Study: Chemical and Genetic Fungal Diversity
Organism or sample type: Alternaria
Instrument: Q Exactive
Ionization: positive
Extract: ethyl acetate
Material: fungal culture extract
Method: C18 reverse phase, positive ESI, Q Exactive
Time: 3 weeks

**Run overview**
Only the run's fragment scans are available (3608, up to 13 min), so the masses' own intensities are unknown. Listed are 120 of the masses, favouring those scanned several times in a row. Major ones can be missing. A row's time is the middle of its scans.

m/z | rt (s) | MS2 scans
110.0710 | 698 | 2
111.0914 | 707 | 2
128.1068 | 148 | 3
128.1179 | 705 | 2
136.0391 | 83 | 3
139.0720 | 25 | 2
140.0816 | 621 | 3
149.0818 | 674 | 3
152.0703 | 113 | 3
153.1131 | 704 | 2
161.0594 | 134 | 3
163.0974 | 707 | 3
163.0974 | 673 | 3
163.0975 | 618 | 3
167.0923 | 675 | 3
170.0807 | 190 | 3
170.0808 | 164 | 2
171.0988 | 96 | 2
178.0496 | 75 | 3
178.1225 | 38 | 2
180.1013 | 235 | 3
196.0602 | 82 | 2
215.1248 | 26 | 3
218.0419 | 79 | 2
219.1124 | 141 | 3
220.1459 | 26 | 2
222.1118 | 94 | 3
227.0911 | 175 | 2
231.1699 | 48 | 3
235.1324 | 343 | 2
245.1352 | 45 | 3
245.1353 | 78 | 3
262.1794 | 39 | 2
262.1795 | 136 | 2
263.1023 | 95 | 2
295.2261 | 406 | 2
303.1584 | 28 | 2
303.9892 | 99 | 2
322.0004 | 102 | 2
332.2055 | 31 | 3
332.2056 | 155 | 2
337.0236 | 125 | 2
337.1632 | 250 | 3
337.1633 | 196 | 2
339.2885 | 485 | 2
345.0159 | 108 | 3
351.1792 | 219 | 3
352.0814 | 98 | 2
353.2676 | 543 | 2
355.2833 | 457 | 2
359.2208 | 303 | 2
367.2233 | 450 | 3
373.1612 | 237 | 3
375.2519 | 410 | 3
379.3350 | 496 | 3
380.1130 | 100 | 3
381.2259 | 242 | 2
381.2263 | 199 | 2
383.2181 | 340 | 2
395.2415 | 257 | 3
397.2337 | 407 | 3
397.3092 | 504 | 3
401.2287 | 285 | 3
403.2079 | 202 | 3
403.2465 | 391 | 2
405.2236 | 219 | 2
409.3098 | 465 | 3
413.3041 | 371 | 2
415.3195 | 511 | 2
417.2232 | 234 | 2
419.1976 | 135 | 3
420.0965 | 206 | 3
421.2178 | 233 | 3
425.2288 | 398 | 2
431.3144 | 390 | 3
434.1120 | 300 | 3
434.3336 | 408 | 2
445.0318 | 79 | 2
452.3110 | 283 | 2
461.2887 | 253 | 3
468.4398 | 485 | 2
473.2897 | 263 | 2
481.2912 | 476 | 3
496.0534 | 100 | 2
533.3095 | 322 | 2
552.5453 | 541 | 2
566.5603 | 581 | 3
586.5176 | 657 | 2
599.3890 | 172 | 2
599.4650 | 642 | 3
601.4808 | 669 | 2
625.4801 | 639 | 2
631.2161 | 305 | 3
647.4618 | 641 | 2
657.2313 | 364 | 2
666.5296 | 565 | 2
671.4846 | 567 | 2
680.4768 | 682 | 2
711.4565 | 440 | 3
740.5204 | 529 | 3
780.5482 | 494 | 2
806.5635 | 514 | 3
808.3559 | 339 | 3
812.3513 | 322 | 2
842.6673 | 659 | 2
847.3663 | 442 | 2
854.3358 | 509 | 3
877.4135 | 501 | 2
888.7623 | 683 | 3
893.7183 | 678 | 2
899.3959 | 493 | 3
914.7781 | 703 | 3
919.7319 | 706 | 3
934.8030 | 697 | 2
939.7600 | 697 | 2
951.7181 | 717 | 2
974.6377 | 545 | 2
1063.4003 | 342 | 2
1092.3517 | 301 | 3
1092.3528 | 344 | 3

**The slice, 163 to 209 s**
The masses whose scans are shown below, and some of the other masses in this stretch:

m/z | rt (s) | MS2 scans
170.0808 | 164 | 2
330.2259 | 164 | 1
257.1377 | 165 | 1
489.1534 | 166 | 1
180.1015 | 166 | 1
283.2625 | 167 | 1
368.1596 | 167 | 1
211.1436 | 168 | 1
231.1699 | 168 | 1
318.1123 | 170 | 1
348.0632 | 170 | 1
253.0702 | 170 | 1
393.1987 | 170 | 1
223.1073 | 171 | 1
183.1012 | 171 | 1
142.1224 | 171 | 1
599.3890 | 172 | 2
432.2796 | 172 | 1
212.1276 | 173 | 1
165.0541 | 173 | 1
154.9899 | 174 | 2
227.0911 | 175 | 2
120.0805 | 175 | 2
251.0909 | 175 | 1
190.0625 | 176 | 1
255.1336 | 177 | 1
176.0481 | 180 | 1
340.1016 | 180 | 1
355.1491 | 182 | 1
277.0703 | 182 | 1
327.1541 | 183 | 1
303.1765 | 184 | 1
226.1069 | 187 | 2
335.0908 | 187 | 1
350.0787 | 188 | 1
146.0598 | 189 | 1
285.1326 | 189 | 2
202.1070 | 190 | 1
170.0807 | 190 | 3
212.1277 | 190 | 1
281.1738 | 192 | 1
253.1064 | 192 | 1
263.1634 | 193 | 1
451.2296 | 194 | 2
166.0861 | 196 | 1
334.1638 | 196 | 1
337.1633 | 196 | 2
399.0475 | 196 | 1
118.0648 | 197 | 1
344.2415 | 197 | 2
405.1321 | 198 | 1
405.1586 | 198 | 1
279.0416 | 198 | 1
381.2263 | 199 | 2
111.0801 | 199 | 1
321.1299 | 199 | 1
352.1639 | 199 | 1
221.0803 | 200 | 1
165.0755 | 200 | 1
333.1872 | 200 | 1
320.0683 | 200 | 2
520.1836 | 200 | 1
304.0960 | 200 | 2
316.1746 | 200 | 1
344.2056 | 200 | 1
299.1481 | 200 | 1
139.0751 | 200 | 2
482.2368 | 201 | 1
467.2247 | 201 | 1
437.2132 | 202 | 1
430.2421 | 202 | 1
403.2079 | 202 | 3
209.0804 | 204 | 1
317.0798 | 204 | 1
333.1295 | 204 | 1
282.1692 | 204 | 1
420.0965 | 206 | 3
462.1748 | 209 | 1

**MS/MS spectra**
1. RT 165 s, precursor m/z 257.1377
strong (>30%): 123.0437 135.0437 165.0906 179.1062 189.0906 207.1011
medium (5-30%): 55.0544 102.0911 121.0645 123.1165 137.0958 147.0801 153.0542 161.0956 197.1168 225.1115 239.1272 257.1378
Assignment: Ion formula C13H21O5+; adduct and structure open. (p = 1.00).
Assigned peaks:
55.0544 C4H7+
121.0645 C8H9O+ loss of C5H12O4
123.0437 C7H7O2+ loss of C6H14O3
123.1165 C9H15+ loss of C4H6O5
135.0437 C8H7O2+
137.0958 C9H13O+ loss of C4H8O4
147.0801 C10H11O+
153.0542 C8H9O3+ loss of C5H12O2
161.0956 C11H13O+
165.0906 C10H13O2+ loss of C3H8O3
179.1062 C11H15O2+ loss of C2H6O3
189.0906 C12H13O2+
197.1168 C11H17O3+ loss of C2H4O2
207.1011 C12H15O3+
225.1115 C12H17O4+ loss of CH4O
239.1272 C13H19O4+ loss of H2O
257.1378 precursor

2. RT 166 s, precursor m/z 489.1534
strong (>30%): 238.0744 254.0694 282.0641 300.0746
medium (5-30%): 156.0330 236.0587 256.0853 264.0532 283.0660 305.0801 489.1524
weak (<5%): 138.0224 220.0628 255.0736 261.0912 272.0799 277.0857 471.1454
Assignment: No annotation.

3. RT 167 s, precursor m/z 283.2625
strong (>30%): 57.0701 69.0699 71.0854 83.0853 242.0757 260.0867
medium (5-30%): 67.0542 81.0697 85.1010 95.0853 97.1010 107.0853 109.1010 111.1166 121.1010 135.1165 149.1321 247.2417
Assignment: Ion formula C18H35O2+; adduct and structure open. (p = 1.00). Class: Fatty Acyls.
Assigned peaks:
57.0701 C4H9+
67.0542 C5H7+
69.0699 C5H9+
71.0854 C5H11+
81.0697 C6H9+
83.0853 C6H11+
85.1010 C6H13+ loss of C12H22O2
95.0853 C7H11+ loss of C11H24O2
97.1010 C7H13+ loss of C11H22O2
107.0853 C8H11+
109.1010 C8H13+ loss of C10H22O2
111.1166 C8H15+ loss of C10H20O2
135.1165 C10H15+
149.1321 C11H17+
247.2417 C18H31+ loss of 2 H2O

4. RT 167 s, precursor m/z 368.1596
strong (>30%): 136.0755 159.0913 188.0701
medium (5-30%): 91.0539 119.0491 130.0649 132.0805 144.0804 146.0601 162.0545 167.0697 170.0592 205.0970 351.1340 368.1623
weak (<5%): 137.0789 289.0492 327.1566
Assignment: Tentatively Tryptophyltyrosine, NC(Cc1c[nH]c2ccccc12)C(=O)NC(Cc1ccc(O)cc1)C(=O)O or a related isomer (C20H21N3O4, [M+H]+). (p = 0.66).
Assigned peaks:
91.0539 C7H7+
119.0491 C8H7O+
130.0649 C9H8N+
132.0805 C9H10N+
136.0755 C8H10NO+
144.0804 C10H10N+
146.0601 C9H8NO+
159.0913 C10H11N2+
162.0545 C9H8NO2+
167.0697 C9H11O3+
170.0592 C11H8NO+ loss of C9H14N2O3
188.0701 C11H10NO2+ loss of C9H12N2O2
205.0970 C11H13N2O2+ loss of C9H9NO2
351.1340 C20H19N2O4+ loss of NH3
368.1623 precursor

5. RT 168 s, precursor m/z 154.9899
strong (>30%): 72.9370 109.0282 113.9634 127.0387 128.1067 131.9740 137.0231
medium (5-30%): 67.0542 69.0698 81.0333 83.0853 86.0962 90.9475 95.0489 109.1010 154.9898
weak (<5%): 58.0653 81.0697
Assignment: Reads as iron adduct ion (FeC4H7N2O+). (p = 0.93)

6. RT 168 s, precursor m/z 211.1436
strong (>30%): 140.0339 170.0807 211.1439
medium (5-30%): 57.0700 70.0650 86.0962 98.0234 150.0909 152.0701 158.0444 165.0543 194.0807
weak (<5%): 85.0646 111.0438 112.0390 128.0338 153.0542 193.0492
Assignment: Likely formula C11H18N2O2 ([M+H]+, ion C11H19N2O2+). Some main peaks are unassigned, so the spectrum may be mixed.

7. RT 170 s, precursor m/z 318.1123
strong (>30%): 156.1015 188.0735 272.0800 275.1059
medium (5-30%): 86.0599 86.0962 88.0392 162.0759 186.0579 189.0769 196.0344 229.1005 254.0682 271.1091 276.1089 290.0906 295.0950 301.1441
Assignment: Reads as iron adduct ion (FeC13H26O5+). (p = 0.54)

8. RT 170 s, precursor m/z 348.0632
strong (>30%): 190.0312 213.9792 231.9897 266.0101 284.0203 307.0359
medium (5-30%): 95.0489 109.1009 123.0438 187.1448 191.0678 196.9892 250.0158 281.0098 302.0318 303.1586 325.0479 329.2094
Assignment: Small ions: 123.0438 C7H7O2+, 109.1009 C8H13+, 95.0489 C6H7O+.

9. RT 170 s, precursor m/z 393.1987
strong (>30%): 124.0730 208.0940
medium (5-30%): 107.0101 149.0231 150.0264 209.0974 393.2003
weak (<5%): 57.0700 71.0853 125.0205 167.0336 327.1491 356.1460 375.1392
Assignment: Ion formula probably C18H30N2NaO6+. (p = 0.88).
Assigned peaks:
107.0101 C4H4NaO2+
124.0730 C5H11NNaO+
125.0205 C4H6NaO3+
149.0231 C8H5O3+
208.0940 C9H15NNaO3+ loss of C9H15NO3
393.2003 precursor

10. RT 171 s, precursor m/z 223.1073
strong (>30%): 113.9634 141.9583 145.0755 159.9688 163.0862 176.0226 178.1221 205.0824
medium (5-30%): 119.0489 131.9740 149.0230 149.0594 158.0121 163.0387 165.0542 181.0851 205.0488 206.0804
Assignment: Likely formula C11H14N2O3 ([M+H]+, ion C11H15N2O3+).

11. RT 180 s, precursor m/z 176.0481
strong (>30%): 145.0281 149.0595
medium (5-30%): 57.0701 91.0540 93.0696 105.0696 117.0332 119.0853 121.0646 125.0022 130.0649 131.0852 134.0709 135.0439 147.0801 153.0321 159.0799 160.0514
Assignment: Small ions: 93.0696 C7H9+, 57.0701 C4H9+.

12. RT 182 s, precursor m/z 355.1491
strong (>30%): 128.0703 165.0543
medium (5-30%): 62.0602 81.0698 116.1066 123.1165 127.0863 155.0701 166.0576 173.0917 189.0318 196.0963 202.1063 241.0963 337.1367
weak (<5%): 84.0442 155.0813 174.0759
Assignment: Likely formula C16H22N2O7 ([M+H]+, ion C16H23N2O7+). (p = 0.96).
Structure candidates for C16H22N2O7 [M+H]+, most likely first:
11% COc1cc(OC)cc(C(=O)NC(CCC(=O)NCCO)C(=O)O)c1 (in silico)
89% none of these
Assigned peaks:
62.0602 C2H8NO+
81.0698 C6H9+
84.0442 C4H6NO+
116.1066 C6H14NO+
123.1165 C9H15+
127.0863 C6H11N2O+
128.0703 C6H10NO2+
155.0701 C8H11O3+
155.0813 C7H11N2O2+
165.0543 C9H9O3+ loss of C7H14N2O4
173.0917 C7H13N2O3+ loss of C9H10O4
174.0759 C7H12NO4+ loss of C9H11NO3
196.0963 C10H14NO3+ loss of C6H9NO4
202.1063 C9H16NO4+ loss of C7H7NO3
241.0963 C14H13N2O2+

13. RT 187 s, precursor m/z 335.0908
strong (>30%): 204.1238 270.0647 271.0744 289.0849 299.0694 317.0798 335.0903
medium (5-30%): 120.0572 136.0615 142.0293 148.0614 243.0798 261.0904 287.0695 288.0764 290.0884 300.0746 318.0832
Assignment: Ion formula C20H15O5+; adduct and structure open. (p = 1.00).
Assigned peaks:
243.0798 C18H11O+ loss of C2H4O4
261.0904 C18H13O2+ loss of C2H2O3
271.0744 C19H11O2+ loss of CH2O2 + H2O
287.0695 C19H11O3+ loss of CH4O2
288.0764 C19H12O3+•
289.0849 C19H13O3+ loss of CH2O2
299.0694 C20H11O3+ loss of 2 H2O
317.0798 C20H13O4+ loss of H2O
335.0903 precursor

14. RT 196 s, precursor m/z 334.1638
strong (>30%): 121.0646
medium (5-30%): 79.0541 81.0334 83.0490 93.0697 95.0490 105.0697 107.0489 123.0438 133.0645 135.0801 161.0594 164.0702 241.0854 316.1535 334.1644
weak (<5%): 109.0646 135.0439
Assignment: Ion formula C18H24NO5+; adduct and structure open. (p = 1.00).
Assigned peaks:
79.0541 C6H7+
81.0334 C5H5O+
83.0490 C5H7O+
93.0697 C7H9+
95.0490 C6H7O+
105.0697 C8H9+
107.0489 C7H7O+
109.0646 C7H9O+
121.0646 C8H9O+
123.0438 C7H7O2+
133.0645 C9H9O+
135.0439 C8H7O2+ loss of C10H17NO3
135.0801 C9H11O+ loss of C9H13NO4
161.0594 C10H9O2+ loss of C8H15NO3
164.0702 C9H10NO2+ loss of C9H14O3
241.0854 C15H13O3+
316.1535 C18H22NO4+ loss of H2O
334.1644 precursor

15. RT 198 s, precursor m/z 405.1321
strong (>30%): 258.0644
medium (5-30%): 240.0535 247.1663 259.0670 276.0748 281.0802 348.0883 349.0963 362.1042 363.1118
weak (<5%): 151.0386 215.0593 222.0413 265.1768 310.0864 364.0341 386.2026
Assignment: Ion formula probably C24H21O6+. This ion alone may not settle the call.

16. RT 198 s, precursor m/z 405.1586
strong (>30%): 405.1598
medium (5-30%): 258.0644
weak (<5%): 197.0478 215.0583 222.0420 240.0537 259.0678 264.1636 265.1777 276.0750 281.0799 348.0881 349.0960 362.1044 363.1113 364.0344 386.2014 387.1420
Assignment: Precursor loses C3H6 to 363.1113, C4H8 to 349.0960.

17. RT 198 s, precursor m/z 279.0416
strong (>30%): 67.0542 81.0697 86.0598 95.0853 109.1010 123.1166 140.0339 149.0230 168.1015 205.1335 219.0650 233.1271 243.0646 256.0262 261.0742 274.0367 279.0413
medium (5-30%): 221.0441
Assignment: Precursor loses HCl to 243.0646. Small ions: 140.0339 C6H6NO3+, 81.0697 C6H9+, 67.0542 C5H7+.

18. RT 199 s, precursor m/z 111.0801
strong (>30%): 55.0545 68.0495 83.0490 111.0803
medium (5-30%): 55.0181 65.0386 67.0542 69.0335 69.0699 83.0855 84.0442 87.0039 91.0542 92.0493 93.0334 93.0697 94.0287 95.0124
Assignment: Ion formula C7H11O+; adduct and structure open. (p = 1.00).
Assigned peaks:
55.0181 C3H3O+ loss of C4H8
55.0545 C4H7+ loss of C3H4O
65.0386 C5H5+ loss of C2H6O
67.0542 C5H7+ loss of C2H4O
69.0335 C4H5O+ loss of C3H6
69.0699 C5H9+ loss of C2H2O
83.0490 C5H7O+ loss of C2H4
83.0855 C6H11+ loss of CO
93.0697 C7H9+ loss of H2O
111.0803 precursor

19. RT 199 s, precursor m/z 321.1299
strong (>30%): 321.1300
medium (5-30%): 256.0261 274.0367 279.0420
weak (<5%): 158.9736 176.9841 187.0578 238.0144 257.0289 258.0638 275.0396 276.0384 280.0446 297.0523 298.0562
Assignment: Ion formula C15H22NaO6+; adduct and structure open. This ion alone may not settle the call.

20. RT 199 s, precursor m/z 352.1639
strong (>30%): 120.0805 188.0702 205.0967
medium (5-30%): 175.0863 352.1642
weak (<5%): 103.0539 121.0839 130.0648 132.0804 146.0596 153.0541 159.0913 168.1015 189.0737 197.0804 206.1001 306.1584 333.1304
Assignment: Level 2: H-phe-trp-oh | C20H21N3O3 | [M+H]+ | NC(Cc1ccccc1)C(=O)NC(Cc1c[nH]c2ccccc12)C(=O)O.
Assigned peaks:
103.0539 C8H7+
120.0805 C8H10N+ phenylalanine immonium
130.0648 C9H8N+ indolylmethyl (quinolinium)
146.0596 C9H8NO+
159.0913 C10H11N2+ tryptophan immonium
175.0863 C10H11N2O+ loss of C10H11NO2
188.0702 C11H10NO2+ loss of C9H12N2O
205.0967 C11H13N2O2+ loss of C9H9NO
306.1584 C19H20N3O+ loss of CH2O2
352.1642 precursor

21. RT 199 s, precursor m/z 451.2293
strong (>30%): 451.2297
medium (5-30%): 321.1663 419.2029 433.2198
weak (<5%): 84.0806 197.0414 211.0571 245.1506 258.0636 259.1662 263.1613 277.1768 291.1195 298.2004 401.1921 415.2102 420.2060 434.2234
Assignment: Likely formula C22H36O8 ([M+Na]+, ion C22H36NaO8+). (p = 0.99).
Assigned peaks:
197.0414 C7H10NaO5+
211.0571 C8H12NaO5+
245.1506 C14H22NaO2+
259.1662 C15H24NaO2+ loss of C7H12O6
263.1613 C14H24NaO3+ loss of C8H12O5
277.1768 C15H26NaO3+ loss of C7H10O5
291.1195 C14H20NaO5+ loss of C8H16O3
321.1663 C16H26NaO5+ loss of C6H10O3
419.2029 C21H32NaO7+ loss of CH4O
433.2198 C22H34NaO7+ loss of H2O
451.2297 precursor

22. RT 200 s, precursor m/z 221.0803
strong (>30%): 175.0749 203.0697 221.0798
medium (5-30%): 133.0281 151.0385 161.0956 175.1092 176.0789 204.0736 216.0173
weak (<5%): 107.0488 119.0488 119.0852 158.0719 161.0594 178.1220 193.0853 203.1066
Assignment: Likely formula C12H12O4 ([M+H]+, ion C12H13O4+). (p = 0.94).
Assigned peaks:
107.0488 C7H7O+ loss of C5H6O3
133.0281 C8H5O2+ loss of C4H8O2
151.0385 C8H7O3+ loss of C4H6O
175.0749 C11H11O2+ loss of CH2O2
203.0697 C12H11O3+ loss of H2O
221.0798 precursor

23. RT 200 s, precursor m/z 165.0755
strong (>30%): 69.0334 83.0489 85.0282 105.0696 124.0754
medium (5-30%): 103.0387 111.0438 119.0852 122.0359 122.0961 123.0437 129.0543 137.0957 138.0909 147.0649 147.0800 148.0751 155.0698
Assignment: Likely formula C6H12O5 ([M+H]+, ion C6H13O5+). (p = 0.89).
Structure candidates for C6H12O5 [M+H]+, most likely first:
15% 2-deoxyglucose, O=CCC(O)C(O)C(O)CO
4% Rhamnose, CC(O)C(O)C(O)C(O)C=O
4% 2,4,5,6-tetrahydroxyhexanal, O=CC(O)CC(O)C(O)CO
3% 2-[(1R)-1,2-dihydroxyethyl]oxolane-3,4-diol, OCC(O)C1OCC(O)C1O
74% none of these
Assigned peaks:
69.0334 C4H5O+
83.0489 C5H7O+
85.0282 C4H5O2+
103.0387 C4H7O3+ loss of C2H6O2
111.0438 C6H7O2+ loss of 3 H2O
129.0543 C6H9O3+ loss of 2 H2O
147.0649 C6H11O4+ loss of H2O

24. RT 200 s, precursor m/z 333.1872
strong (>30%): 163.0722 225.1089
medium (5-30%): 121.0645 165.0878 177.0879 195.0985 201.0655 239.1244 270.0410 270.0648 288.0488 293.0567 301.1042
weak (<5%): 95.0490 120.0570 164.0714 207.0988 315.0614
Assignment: Likely formula C12H24N6O5 ([M+H]+, ion C12H25N6O5+). (p = 0.93).
Structure candidates for C12H24N6O5 [M+H]+, most likely first:
47% COCN(COC)c1nc(NCO)nc(N(COC)COC)n1
30% COCNc1nc(N(CO)COC)nc(N(COC)COC)n1
23% none of these
Assigned peaks:
95.0490 C6H7O+
121.0645 C8H9O+
163.0722 C6H7N6+
165.0878 C6H9N6+
177.0879 C7H9N6+
239.1244 C9H15N6O2+

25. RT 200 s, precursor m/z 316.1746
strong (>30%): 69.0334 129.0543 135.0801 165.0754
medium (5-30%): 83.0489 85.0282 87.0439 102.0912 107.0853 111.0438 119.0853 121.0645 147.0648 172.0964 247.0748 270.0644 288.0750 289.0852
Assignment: Likely formula C15H22O6 ([M+NH4]+, ion C15H26NO6+). (p = 0.97).
Assigned peaks:
69.0334 C4H5O+
83.0489 C5H7O+
85.0282 C4H5O2+
87.0439 C4H7O2+
107.0853 C8H11+
111.0438 C6H7O2+
119.0853 C9H11+ loss of C6H15NO6
121.0645 C8H9O+ loss of C7H17NO5
129.0543 C6H9O3+ loss of C9H17NO3
135.0801 C9H11O+ loss of C6H15NO5
147.0648 C6H11O4+ loss of C9H15NO2
165.0754 C6H13O5+ loss of C9H13NO
172.0964 C8H14NO3+ loss of C7H12O3

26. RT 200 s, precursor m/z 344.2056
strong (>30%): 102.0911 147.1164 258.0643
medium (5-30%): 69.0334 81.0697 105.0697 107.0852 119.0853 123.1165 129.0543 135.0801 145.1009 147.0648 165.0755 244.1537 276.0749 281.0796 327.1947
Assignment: Ion formula probably C17H30NO6+. (p = 0.73).
Assigned peaks:
69.0334 C4H5O+
81.0697 C6H9+
105.0697 C8H9+
107.0852 C8H11+
119.0853 C9H11+
123.1165 C9H15+
129.0543 C6H9O3+
135.0801 C9H11O+
145.1009 C11H13+
147.0648 C6H11O4+ loss of C11H19NO2
147.1164 C11H15+ loss of C6H15NO6
165.0755 C6H13O5+ loss of C11H17NO
244.1537 C12H22NO4+ loss of C5H8O2

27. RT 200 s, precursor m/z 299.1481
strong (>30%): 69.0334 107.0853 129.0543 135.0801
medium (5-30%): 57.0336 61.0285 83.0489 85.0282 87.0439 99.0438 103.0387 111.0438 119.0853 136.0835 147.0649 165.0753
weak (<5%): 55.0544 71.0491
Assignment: Comes out with scan 25, and together they fit one molecule, C15H22O6, as [M+NH4]+ there and [M+H]+ here. So this ion is probably C15H23O6+.
Structure candidates for C15H22O6 [M+H]+, most likely first:
14% Cc1ccc(C2OCC(O)C(C(O)C(O)CO)O2)cc1C
11% Cc1ccc(C2OC(CO)C(O)C(C(O)CO)O2)cc1C
5% Cc1ccc(C2OCC(O)C(C(O)C(O)CO)O2)c(C)c1
70% none of these
Assigned peaks:
57.0336 C3H5O+
61.0285 C2H5O2+
69.0334 C4H5O+
71.0491 C4H7O+
83.0489 C5H7O+
85.0282 C4H5O2+
87.0439 C4H7O2+
99.0438 C5H7O2+
103.0387 C4H7O3+ loss of C11H16O3
107.0853 C8H11+ loss of C7H12O6
111.0438 C6H7O2+ loss of C9H16O4
119.0853 C9H11+ loss of C6H12O6
129.0543 C6H9O3+ loss of C9H14O3
135.0801 C9H11O+ loss of C6H12O5
147.0649 C6H11O4+ loss of C9H12O2
165.0753 C6H13O5+ loss of C9H10O

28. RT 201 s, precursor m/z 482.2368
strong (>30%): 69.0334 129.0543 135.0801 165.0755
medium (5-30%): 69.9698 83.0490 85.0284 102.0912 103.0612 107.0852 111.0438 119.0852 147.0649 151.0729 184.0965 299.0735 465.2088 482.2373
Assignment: Ion formula probably C24H36NO9+. This spectrum alone may not be enough to confirm it. (p = 0.59).
Assigned peaks:
69.0334 C4H5O+
83.0490 C5H7O+
85.0284 C4H5O2+
107.0852 C8H11+
111.0438 C6H7O2+
119.0852 C9H11+
129.0543 C6H9O3+
135.0801 C9H11O+
147.0649 C6H11O4+
165.0755 C6H13O5+
184.0965 C9H14NO3+
482.2373 precursor

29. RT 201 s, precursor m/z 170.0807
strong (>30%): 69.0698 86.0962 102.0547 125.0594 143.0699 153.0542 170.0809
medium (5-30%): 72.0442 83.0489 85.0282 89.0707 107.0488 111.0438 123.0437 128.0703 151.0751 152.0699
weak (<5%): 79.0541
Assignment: Ion formula C8H12NO3+; adduct and structure open. (p = 1.00).
Assigned peaks:
69.0698 C5H9+ loss of C3H3NO3
72.0442 C3H6NO+ loss of C5H6O2
79.0541 C6H7+ loss of C2H5NO3
83.0489 C5H7O+ loss of C3H5NO2
85.0282 C4H5O2+ loss of C4H7NO
86.0962 C5H12N+ loss of C3O3
102.0547 C4H8NO2+ loss of C4H4O
107.0488 C7H7O+ loss of CH5NO2
111.0438 C6H7O2+ loss of C2H5NO
123.0437 C7H7O2+ loss of CH5NO
125.0594 C7H9O2+ loss of CH3NO
128.0703 C6H10NO2+ loss of C2H2O
143.0699 C7H11O3+ loss of HCN
152.0699 C8H10NO2+ loss of H2O
153.0542 C8H9O3+ loss of NH3
170.0809 precursor

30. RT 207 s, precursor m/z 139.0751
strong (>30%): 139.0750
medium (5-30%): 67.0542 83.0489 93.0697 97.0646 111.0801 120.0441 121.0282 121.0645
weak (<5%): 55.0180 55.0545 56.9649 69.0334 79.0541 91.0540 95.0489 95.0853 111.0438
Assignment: Ion formula C8H11O2+; adduct and structure open. (p = 1.00).
Assigned peaks:
55.0180 C3H3O+ loss of C5H8O
55.0545 C4H7+ loss of C4H4O2
67.0542 C5H7+ loss of C3H4O2
69.0334 C4H5O+ loss of C4H6O
79.0541 C6H7+ loss of C2H4O2
83.0489 C5H7O+ loss of C3H4O
91.0540 C7H7+ loss of CH4O2
93.0697 C7H9+ loss of CH2O2
95.0489 C6H7O+ loss of C2H4O
95.0853 C7H11+ loss of CO2
97.0646 C6H9O+ loss of C2H2O
111.0438 C6H7O2+ loss of C2H4
111.0801 C7H11O+ loss of CO
121.0645 C8H9O+ loss of H2O
139.0750 precursor

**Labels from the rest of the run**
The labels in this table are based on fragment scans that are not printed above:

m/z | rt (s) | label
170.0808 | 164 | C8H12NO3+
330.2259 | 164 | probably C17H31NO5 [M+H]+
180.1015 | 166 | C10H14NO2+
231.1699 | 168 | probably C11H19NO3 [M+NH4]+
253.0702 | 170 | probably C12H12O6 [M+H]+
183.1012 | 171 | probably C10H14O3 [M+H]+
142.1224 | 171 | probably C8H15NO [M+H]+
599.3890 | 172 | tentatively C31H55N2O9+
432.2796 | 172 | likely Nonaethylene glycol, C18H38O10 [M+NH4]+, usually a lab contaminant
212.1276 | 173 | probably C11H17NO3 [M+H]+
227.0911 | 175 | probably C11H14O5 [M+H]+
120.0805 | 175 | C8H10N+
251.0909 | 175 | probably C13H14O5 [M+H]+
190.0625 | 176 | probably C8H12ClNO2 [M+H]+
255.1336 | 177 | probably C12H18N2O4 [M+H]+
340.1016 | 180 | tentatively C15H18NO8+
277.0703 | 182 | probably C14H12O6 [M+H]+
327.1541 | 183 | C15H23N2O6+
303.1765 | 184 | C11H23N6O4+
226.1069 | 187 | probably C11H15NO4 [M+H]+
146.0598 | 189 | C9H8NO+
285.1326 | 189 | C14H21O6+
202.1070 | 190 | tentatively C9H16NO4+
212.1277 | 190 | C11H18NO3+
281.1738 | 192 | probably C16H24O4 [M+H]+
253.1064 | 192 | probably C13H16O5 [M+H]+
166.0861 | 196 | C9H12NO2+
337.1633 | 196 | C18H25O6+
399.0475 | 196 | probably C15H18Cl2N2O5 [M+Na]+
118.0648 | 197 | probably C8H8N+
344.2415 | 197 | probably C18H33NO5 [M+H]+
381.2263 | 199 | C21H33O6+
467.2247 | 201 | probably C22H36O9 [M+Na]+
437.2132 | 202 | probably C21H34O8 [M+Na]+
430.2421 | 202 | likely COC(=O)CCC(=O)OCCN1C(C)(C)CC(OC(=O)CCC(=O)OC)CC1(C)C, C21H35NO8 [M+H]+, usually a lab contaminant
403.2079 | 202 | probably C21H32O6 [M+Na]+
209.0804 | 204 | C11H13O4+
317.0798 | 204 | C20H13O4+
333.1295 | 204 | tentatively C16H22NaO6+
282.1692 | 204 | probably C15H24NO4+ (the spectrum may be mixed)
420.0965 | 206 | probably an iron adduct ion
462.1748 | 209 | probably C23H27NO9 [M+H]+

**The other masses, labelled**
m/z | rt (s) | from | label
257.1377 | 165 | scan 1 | C13H21O5+
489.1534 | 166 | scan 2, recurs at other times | not assigned (perhaps background, or a peak's tail)
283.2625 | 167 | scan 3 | C18H35O2+
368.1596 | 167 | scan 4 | tentatively Tryptophyltyrosine or an isomer, C20H21N3O4 [M+H]+
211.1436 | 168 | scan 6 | probably C11H18N2O2 [M+H]+ (the spectrum may be mixed)
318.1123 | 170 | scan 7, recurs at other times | probably an iron adduct ion (perhaps background, or a peak's tail)
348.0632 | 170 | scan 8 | not assigned
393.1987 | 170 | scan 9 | tentatively C18H30N2NaO6+
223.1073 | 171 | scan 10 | probably C11H14N2O3 [M+H]+
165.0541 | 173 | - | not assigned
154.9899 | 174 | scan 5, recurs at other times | probably an iron adduct ion (perhaps background, or a peak's tail)
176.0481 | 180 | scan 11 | not assigned
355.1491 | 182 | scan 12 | probably C16H22N2O7 [M+H]+
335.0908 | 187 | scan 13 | C20H15O5+
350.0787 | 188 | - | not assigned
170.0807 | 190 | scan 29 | C8H12NO3+
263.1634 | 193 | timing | probably [M+H-H2O]+ of the molecule that gives 281.1738 (C16H24O4)
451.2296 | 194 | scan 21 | probably C22H36O8 [M+Na]+
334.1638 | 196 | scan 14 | C18H24NO5+
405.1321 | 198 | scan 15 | tentatively C24H21O6+
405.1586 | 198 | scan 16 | not assigned
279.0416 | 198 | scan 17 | not assigned
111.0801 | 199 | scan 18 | C7H11O+
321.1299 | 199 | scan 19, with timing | probably [M+Na]+ of the molecule that gives 299.1481 (C15H22O6)
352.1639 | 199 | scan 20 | putatively H-phe-trp-oh, C20H21N3O3 [M+H]+
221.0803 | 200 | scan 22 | probably C12H12O4 [M+H]+
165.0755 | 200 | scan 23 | probably C6H12O5 [M+H]+
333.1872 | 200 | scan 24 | probably C12H24N6O5 [M+H]+
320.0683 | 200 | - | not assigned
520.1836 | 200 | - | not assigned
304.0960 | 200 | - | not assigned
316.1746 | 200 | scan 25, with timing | probably [M+NH4]+ of the molecule that gives 299.1481 (C15H22O6)
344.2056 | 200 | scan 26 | tentatively C17H30NO6+
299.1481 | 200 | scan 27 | probably C15H22O6 [M+H]+
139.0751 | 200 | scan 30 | C8H11O2+
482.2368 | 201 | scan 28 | tentatively C24H36NO9+

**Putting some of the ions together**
- At 192 s, 2 masses probably come from one molecule, C16H24O4: 281.1738 [M+H]+ and 263.1634 [M+H-H2O]+.
- At 200 s, 3 masses probably come from one molecule, C15H22O6: 299.1481 [M+H]+, 321.1299 [M+Na]+ and 316.1746 [M+NH4]+.